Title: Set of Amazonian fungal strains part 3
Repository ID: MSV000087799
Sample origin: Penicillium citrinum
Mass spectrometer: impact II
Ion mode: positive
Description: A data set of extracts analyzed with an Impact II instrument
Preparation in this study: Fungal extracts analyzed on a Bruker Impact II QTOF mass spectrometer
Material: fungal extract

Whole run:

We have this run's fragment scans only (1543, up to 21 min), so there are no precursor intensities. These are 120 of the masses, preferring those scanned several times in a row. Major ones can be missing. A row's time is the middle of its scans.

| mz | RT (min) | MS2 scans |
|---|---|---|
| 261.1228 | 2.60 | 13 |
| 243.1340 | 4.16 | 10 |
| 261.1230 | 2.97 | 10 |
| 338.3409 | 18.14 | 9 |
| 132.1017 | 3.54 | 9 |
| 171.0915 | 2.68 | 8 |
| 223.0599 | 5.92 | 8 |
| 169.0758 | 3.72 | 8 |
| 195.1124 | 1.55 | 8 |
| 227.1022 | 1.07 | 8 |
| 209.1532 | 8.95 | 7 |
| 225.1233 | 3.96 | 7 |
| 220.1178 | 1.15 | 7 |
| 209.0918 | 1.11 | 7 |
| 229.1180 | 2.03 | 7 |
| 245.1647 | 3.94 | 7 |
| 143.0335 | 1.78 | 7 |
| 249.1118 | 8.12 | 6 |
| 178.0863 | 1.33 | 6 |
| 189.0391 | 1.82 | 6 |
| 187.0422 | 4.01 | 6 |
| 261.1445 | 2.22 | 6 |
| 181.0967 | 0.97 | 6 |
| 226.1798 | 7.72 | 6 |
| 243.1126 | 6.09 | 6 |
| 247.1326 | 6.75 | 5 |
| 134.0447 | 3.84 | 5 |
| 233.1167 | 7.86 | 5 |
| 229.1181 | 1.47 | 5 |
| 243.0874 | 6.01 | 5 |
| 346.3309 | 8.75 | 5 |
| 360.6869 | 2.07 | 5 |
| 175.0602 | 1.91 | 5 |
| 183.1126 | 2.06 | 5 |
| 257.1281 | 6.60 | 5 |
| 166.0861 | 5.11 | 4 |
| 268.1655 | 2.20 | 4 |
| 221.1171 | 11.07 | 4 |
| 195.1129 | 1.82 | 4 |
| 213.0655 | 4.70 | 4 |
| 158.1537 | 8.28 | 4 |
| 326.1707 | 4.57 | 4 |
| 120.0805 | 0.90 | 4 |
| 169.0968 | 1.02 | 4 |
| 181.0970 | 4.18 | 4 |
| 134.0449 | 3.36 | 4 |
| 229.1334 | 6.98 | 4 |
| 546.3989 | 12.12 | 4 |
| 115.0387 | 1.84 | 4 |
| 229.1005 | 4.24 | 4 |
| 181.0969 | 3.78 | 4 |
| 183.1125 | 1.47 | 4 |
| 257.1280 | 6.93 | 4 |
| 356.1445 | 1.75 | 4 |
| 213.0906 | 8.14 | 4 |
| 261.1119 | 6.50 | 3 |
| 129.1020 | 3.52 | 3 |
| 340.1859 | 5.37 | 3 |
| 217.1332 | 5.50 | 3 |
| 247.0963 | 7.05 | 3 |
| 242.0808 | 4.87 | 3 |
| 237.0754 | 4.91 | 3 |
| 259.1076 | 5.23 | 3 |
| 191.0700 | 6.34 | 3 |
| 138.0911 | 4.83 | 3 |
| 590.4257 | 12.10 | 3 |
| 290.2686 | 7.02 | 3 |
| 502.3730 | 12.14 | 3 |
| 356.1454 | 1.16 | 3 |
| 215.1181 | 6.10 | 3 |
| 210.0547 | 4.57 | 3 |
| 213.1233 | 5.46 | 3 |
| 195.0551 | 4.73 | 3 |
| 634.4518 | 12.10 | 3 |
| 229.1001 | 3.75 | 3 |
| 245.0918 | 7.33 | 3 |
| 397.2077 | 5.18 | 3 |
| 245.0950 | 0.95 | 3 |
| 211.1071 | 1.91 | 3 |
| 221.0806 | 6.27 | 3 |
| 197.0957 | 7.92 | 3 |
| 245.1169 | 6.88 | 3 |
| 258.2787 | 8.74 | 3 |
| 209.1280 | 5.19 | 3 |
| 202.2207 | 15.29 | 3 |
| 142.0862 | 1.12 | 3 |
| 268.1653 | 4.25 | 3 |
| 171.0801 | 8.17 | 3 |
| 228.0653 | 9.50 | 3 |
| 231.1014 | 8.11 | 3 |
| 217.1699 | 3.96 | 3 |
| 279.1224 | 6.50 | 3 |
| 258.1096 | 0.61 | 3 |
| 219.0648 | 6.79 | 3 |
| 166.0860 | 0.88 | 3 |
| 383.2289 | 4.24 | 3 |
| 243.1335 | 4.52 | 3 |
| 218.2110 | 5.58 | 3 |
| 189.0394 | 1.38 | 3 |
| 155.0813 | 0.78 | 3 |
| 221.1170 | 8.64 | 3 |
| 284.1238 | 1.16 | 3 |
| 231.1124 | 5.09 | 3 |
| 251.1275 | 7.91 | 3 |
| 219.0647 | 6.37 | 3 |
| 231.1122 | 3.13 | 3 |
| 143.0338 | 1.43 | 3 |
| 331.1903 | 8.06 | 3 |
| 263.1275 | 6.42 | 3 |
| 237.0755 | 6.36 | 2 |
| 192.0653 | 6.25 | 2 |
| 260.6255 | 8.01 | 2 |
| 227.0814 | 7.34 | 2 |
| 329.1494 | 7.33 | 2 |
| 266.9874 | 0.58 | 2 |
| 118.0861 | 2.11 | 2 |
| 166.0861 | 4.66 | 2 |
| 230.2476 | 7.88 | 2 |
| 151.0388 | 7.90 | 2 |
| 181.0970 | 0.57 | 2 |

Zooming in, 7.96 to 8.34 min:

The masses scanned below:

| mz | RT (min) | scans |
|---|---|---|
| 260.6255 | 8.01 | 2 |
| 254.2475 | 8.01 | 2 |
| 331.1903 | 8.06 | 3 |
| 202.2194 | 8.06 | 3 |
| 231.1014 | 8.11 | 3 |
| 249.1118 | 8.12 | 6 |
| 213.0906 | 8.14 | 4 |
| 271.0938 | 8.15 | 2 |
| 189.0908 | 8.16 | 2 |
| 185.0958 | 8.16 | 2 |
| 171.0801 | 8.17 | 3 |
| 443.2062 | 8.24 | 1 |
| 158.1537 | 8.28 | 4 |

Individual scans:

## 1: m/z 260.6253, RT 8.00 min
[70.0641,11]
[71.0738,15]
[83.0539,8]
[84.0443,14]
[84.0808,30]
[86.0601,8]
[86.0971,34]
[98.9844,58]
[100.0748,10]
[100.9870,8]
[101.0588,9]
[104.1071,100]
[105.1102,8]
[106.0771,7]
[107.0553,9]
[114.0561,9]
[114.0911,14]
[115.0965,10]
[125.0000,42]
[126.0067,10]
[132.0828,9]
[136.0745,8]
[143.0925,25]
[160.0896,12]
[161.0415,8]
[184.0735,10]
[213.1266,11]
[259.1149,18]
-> No confident formula. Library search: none.

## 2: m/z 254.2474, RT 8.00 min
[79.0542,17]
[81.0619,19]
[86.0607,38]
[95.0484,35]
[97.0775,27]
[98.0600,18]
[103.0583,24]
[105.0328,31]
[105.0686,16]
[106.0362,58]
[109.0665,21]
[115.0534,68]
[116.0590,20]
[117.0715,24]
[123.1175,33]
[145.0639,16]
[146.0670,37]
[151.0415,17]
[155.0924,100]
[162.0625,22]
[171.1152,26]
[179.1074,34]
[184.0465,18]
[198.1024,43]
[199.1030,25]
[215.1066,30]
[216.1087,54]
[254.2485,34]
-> Best ion formula, uncertain: C16H32NO+. This scan alone may not settle the call. Some main peaks are unassigned, so the spectrum may be mixed.

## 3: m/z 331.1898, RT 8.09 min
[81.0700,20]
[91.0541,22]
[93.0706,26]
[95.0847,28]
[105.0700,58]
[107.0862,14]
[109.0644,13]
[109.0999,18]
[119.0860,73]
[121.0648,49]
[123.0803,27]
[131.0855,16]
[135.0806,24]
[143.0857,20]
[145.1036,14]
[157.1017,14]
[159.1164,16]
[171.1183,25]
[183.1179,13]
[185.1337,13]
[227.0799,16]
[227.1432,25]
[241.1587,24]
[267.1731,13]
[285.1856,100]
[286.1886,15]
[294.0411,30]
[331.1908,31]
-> The ion is C20H27O4+.
Assigned peaks:
- 331.1908 precursor
- 285.1856 C19H25O2+
- 267.1731 C19H23O+
- 241.1587 C17H21O+
- 227.1432 C16H19O+
- 185.1337 C14H17+
- 183.1179 C14H15+
- 159.1164 C12H15+
- 157.1017 C12H13+
- 143.0857 C11H11+
- 135.0806 C9H11O+
- 131.0855 C10H11+
- 123.0803 C8H11O+
- 121.0648 C8H9O+
- 119.0860 C9H11+
- 109.0644 C7H9O+
- 107.0862 C8H11+
- 105.0700 C8H9+
- 95.0847 C7H11+
- 93.0706 C7H9+
- 91.0541 C7H7+
- 81.0700 C6H9+

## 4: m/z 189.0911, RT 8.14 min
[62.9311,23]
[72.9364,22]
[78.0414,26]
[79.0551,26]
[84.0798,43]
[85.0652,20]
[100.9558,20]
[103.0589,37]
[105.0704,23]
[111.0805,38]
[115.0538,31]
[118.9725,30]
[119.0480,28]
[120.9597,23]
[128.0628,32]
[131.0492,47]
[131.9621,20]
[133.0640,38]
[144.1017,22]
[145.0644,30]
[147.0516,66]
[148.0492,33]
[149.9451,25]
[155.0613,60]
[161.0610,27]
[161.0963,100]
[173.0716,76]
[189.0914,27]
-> Neutral losses: CO to 161.0963, C2H4 to 161.0610. Low-mass fragments fit 115.0538 C9H7+, 105.0704 C8H9+, 79.0551 C6H7+. No confident formula. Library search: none.

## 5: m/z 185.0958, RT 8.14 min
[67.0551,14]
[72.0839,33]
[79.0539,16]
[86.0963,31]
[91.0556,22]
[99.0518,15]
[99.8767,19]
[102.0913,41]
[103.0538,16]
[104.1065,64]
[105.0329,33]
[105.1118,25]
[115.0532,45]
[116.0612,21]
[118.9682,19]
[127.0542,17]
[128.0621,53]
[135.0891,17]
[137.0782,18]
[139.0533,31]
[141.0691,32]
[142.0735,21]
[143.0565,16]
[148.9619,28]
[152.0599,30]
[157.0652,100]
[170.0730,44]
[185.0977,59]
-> Neutral losses: C2H4 to 157.0652, C2H6O to 139.0533. Low-mass fragments fit 127.0542 C10H7+, 104.1065 C5H14NO+, 103.0538 C8H7+, 79.0539 C6H7+, 67.0551 C5H7+. Commonly read as 104.1065 (choline), though other structures fit. No confident formula. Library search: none.

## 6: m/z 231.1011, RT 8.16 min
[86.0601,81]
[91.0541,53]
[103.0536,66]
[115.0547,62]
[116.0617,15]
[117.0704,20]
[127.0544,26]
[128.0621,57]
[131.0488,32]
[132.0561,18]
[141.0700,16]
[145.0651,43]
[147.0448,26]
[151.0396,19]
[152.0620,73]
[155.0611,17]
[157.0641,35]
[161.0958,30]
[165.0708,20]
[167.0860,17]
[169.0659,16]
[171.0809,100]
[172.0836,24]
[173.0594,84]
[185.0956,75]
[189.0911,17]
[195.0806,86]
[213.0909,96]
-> The ion is C14H15O3+.
Assigned peaks:
- 213.0909 C14H13O2+
- 195.0806 C14H11O+
- 189.0911 C12H13O2+
- 185.0956 C13H13O+
- 173.0594 C11H9O2+
- 171.0809 C12H11O+
- 169.0659 C12H9O+
- 167.0860 C13H11+
- 165.0708 C13H9+
- 161.0958 C11H13O+
- 157.0641 C11H9O+
- 152.0620 C12H8+•
- 151.0396 C8H7O3+
- 147.0448 C9H7O2+
- 145.0651 C10H9O+
- 141.0700 C11H9+
- 132.0561 C9H8O+•
- 131.0488 C9H7O+
- 128.0621 C10H8+•
- 127.0544 C10H7+
- 117.0704 C9H9+
- 116.0617 C9H8+•
- 115.0547 C9H7+
- 103.0536 C8H7+
- 91.0541 C7H7+
Structure candidates for C14H16O4 [M+H-H2O]+, most likely first:
- 8-hydroxy-3-(4-oxopentyl)-3,4-dihydroisochromen-1-one, CC(=O)CCCC1Cc2cccc(O)c2C(=O)O1 0.22
- CC(=O)CCC1CCc2cccc(O)c2C(=O)O1 (in silico) 0.03
- CC(=O)CCC1(C)Cc2cccc(O)c2C(=O)O1 (in silico) 0.03
- other 0.72

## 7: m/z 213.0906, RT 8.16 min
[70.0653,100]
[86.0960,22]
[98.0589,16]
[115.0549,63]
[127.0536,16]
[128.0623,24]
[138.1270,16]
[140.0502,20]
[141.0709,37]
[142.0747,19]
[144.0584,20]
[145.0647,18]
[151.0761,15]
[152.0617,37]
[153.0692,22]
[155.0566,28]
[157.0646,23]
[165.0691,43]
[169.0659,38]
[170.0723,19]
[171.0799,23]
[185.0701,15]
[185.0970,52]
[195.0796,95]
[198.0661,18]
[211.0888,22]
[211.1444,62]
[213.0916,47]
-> Neutral losses: H2O to 195.0796, CO to 185.0970, C2H2O to 171.0799, C2H4O2 to 153.0692. Low-mass fragments fit 141.0709 C11H9+, 138.1270 C9H16N+, 127.0536 C10H7+, 115.0549 C9H7+, 86.0960 C5H12N+, 70.0653 C4H8N+. Commonly read as 86.0960 (leucine or isoleucine immonium), 70.0653 (proline immonium), though other structures fit. No confident formula. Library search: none.

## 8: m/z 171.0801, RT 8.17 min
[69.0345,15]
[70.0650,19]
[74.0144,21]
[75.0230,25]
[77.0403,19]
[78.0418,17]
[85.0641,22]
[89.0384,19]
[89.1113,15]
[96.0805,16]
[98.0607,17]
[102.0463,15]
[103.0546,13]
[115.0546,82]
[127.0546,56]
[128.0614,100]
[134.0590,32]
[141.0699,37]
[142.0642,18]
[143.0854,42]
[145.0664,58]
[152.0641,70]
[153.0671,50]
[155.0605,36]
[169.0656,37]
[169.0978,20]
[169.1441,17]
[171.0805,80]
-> Neutral losses: CO to 143.0854, CH2O to 141.0699. Low-mass fragments fit 143.0854 C11H11+, 141.0699 C11H9+, 127.0546 C10H7+, 115.0546 C9H7+, 103.0546 C8H7+, 96.0805 C6H10N+, 89.0384 C7H5+, 69.0345 C4H5O+. No confident formula. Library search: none.

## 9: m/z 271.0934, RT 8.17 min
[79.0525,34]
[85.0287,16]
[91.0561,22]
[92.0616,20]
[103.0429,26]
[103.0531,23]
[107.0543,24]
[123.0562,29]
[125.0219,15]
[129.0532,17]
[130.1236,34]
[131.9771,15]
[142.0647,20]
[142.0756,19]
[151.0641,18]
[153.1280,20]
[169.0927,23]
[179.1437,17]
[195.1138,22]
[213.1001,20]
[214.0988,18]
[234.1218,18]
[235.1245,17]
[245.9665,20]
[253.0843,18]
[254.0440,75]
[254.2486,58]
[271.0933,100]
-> Neutral losses: H2O to 253.0843. Low-mass fragments fit 142.0647 C10H8N+, 85.0287 C4H5O2+. No confident formula. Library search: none.

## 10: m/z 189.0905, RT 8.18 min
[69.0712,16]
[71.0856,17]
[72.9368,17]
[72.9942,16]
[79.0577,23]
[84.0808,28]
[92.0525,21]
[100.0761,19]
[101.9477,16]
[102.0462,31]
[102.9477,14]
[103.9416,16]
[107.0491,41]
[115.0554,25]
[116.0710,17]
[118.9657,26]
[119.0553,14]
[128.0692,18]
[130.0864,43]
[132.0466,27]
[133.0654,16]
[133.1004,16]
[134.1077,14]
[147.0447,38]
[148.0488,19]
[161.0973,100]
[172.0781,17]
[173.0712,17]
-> Neutral losses: CO to 161.0973, C3H6 to 147.0447. Low-mass fragments fit 133.1004 C10H13+, 84.0808 C5H10N+, 71.0856 C5H11+. Commonly read as 84.0808 (lysine or pipecolate immonium), though other structures fit. No confident formula. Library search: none.

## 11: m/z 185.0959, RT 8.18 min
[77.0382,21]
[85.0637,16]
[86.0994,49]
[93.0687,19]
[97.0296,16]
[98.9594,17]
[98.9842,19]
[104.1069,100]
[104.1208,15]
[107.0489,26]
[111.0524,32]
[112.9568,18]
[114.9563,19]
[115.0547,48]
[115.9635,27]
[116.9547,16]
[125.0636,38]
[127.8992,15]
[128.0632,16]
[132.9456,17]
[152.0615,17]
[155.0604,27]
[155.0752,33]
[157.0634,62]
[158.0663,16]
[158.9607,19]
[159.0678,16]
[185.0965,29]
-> Best ion formula, uncertain: C13H13O+. This scan alone may not settle the call. Some main peaks are unassigned, so the spectrum may be mixed.

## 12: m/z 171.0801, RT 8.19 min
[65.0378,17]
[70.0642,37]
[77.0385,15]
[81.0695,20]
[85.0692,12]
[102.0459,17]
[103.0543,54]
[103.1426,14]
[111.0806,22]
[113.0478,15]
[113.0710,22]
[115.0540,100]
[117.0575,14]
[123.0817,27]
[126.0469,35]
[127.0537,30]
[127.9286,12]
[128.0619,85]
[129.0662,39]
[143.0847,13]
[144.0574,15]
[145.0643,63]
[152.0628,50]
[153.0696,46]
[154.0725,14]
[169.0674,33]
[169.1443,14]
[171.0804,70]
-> Neutral losses: H2O to 153.0696, CO to 143.0847. Low-mass fragments fit 127.0537 C10H7+, 115.0540 C9H7+, 103.0543 C8H7+, 77.0385 C6H5+, 65.0378 C5H5+. No confident formula. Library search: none.

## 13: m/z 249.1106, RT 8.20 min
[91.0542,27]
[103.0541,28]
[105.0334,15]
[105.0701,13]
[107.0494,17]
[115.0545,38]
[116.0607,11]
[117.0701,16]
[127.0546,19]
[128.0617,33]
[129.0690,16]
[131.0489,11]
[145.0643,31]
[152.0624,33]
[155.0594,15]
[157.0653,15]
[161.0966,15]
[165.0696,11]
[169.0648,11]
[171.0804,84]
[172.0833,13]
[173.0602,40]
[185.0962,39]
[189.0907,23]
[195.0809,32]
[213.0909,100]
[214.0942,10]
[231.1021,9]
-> Ion C14H17O4+, likely [M+H]+ of C14H16O4; structure open. Class: Benzopyrans.
Assigned peaks:
- 231.1021 C14H15O3+
- 213.0909 C14H13O2+
- 195.0809 C14H11O+
- 189.0907 C12H13O2+
- 185.0962 C13H13O+
- 173.0602 C11H9O2+
- 171.0804 C12H11O+
- 169.0648 C12H9O+
- 165.0696 C13H9+
- 161.0966 C11H13O+
- 157.0653 C11H9O+
- 152.0624 C12H8+•
- 145.0643 C10H9O+
- 131.0489 C9H7O+
- 129.0690 C10H9+
- 128.0617 C10H8+•
- 127.0546 C10H7+
- 117.0701 C9H9+
- 115.0545 C9H7+
- 107.0494 C7H7O+
- 105.0701 C8H9+
- 105.0334 C7H5O+
- 103.0541 C8H7+
- 91.0542 C7H7+
Structure candidates for C14H16O4 [M+H]+, most likely first:
- 8-hydroxy-3-(4-oxopentyl)-3,4-dihydroisochromen-1-one, CC(=O)CCCC1Cc2cccc(O)c2C(=O)O1 0.17
- other 0.83

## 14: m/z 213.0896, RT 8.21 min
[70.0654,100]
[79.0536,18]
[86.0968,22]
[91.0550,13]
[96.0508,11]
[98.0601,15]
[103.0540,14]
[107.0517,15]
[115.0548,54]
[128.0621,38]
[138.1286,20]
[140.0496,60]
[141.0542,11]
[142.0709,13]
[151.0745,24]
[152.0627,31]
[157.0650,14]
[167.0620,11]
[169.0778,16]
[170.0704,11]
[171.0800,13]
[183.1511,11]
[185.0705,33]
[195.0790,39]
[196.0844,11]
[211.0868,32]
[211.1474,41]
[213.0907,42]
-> Neutral losses: H2O to 195.0790, C2H2O to 171.0800. Low-mass fragments fit 115.0548 C9H7+, 103.0540 C8H7+, 91.0550 C7H7+, 86.0968 C5H12N+, 79.0536 C6H7+, 70.0654 C4H8N+. Commonly read as 86.0968 (leucine or isoleucine immonium), 70.0654 (proline immonium), though other structures fit. No confident formula. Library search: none.

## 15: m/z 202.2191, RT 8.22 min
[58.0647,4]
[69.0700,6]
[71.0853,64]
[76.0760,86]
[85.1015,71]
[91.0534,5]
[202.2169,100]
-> No confident formula. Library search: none.

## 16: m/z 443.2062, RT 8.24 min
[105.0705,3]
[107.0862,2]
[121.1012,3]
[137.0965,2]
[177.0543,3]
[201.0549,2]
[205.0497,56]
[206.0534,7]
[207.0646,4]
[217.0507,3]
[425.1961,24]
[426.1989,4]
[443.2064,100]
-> Ion C25H31O7+, likely [M+H]+ of C25H30O7; structure open.
Assigned peaks:
- 443.2064 precursor
- 425.1961 C25H29O6+
- 217.0507 C12H9O4+
- 207.0646 C11H11O4+
- 205.0497 C11H9O4+
- 201.0549 C12H9O3+
- 177.0543 C10H9O3+
- 137.0965 C9H13O+
- 121.1012 C9H13+
- 107.0862 C8H11+
- 105.0705 C8H9+
Structure candidates for C25H30O7 [M+H]+, most likely first:
- Chrodrimanin A, CC1OC(=O)c2c(O)cc3c(c2C1O)CC1C2(C)C=CC(=O)C(C)(C)C2CC(O)C1(C)O3 0.22
- Chrodrimanin P, CC1Cc2c(c(O)cc3c2C(O)C2C4(C)C=CC(=O)C(C)(C)C4CC(O)C2(C)O3)C(=O)O1 0.11
- other 0.67

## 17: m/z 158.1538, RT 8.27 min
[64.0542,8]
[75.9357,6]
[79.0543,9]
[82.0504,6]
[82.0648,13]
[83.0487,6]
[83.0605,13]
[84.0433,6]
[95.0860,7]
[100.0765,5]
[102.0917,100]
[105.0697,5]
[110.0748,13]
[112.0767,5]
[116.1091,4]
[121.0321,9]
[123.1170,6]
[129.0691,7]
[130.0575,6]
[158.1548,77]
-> Ion C9H20NO+, likely [M+H]+ of C9H19NO; structure open.
Assigned peaks:
- 158.1548 precursor
- 123.1170 C9H15+
- 102.0917 C5H12NO+
- 100.0765 C5H10NO+
- 95.0860 C7H11+
- 83.0487 C5H7O+
- 82.0648 C5H8N+
- 79.0543 C6H7+

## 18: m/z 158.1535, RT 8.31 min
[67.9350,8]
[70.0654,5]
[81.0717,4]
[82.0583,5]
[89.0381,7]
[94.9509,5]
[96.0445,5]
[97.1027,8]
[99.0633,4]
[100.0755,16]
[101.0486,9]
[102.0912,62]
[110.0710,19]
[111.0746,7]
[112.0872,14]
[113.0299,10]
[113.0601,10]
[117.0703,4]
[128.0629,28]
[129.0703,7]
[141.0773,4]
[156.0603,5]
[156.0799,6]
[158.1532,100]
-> Ion C9H20NO+, likely [M+H]+ of C9H19NO; structure open.

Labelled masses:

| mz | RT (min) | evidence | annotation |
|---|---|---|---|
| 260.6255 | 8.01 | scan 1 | unlabelled |
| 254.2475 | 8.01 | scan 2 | tentatively C16H32NO+ (the spectrum may be mixed) |
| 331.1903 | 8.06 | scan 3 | C20H27O4+ |
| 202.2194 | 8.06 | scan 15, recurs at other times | unlabelled (perhaps background, or a peak's tail) |
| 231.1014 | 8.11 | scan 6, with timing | probably [M+H-H2O]+ of the molecule that gives 249.1118 (C14H16O4) |
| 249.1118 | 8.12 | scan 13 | probably C14H16O4 [M+H]+ |
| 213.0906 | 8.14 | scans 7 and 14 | unlabelled |
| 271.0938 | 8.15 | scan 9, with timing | probably [M+Na]+ of the molecule that gives 249.1118 (C14H16O4) |
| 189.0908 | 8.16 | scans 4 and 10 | unlabelled |
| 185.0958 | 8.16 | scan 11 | tentatively C13H13O+ (the spectrum may be mixed) |
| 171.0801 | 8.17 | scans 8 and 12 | unlabelled |
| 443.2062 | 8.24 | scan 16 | probably C25H30O7 [M+H]+ |
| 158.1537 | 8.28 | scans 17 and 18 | probably C9H19NO [M+H]+ |

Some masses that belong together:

- At 8.12 min, 3 masses probably come from one molecule, C14H16O4: 249.1118 [M+H]+, 271.0938 [M+Na]+ and 231.1014 [M+H-H2O]+.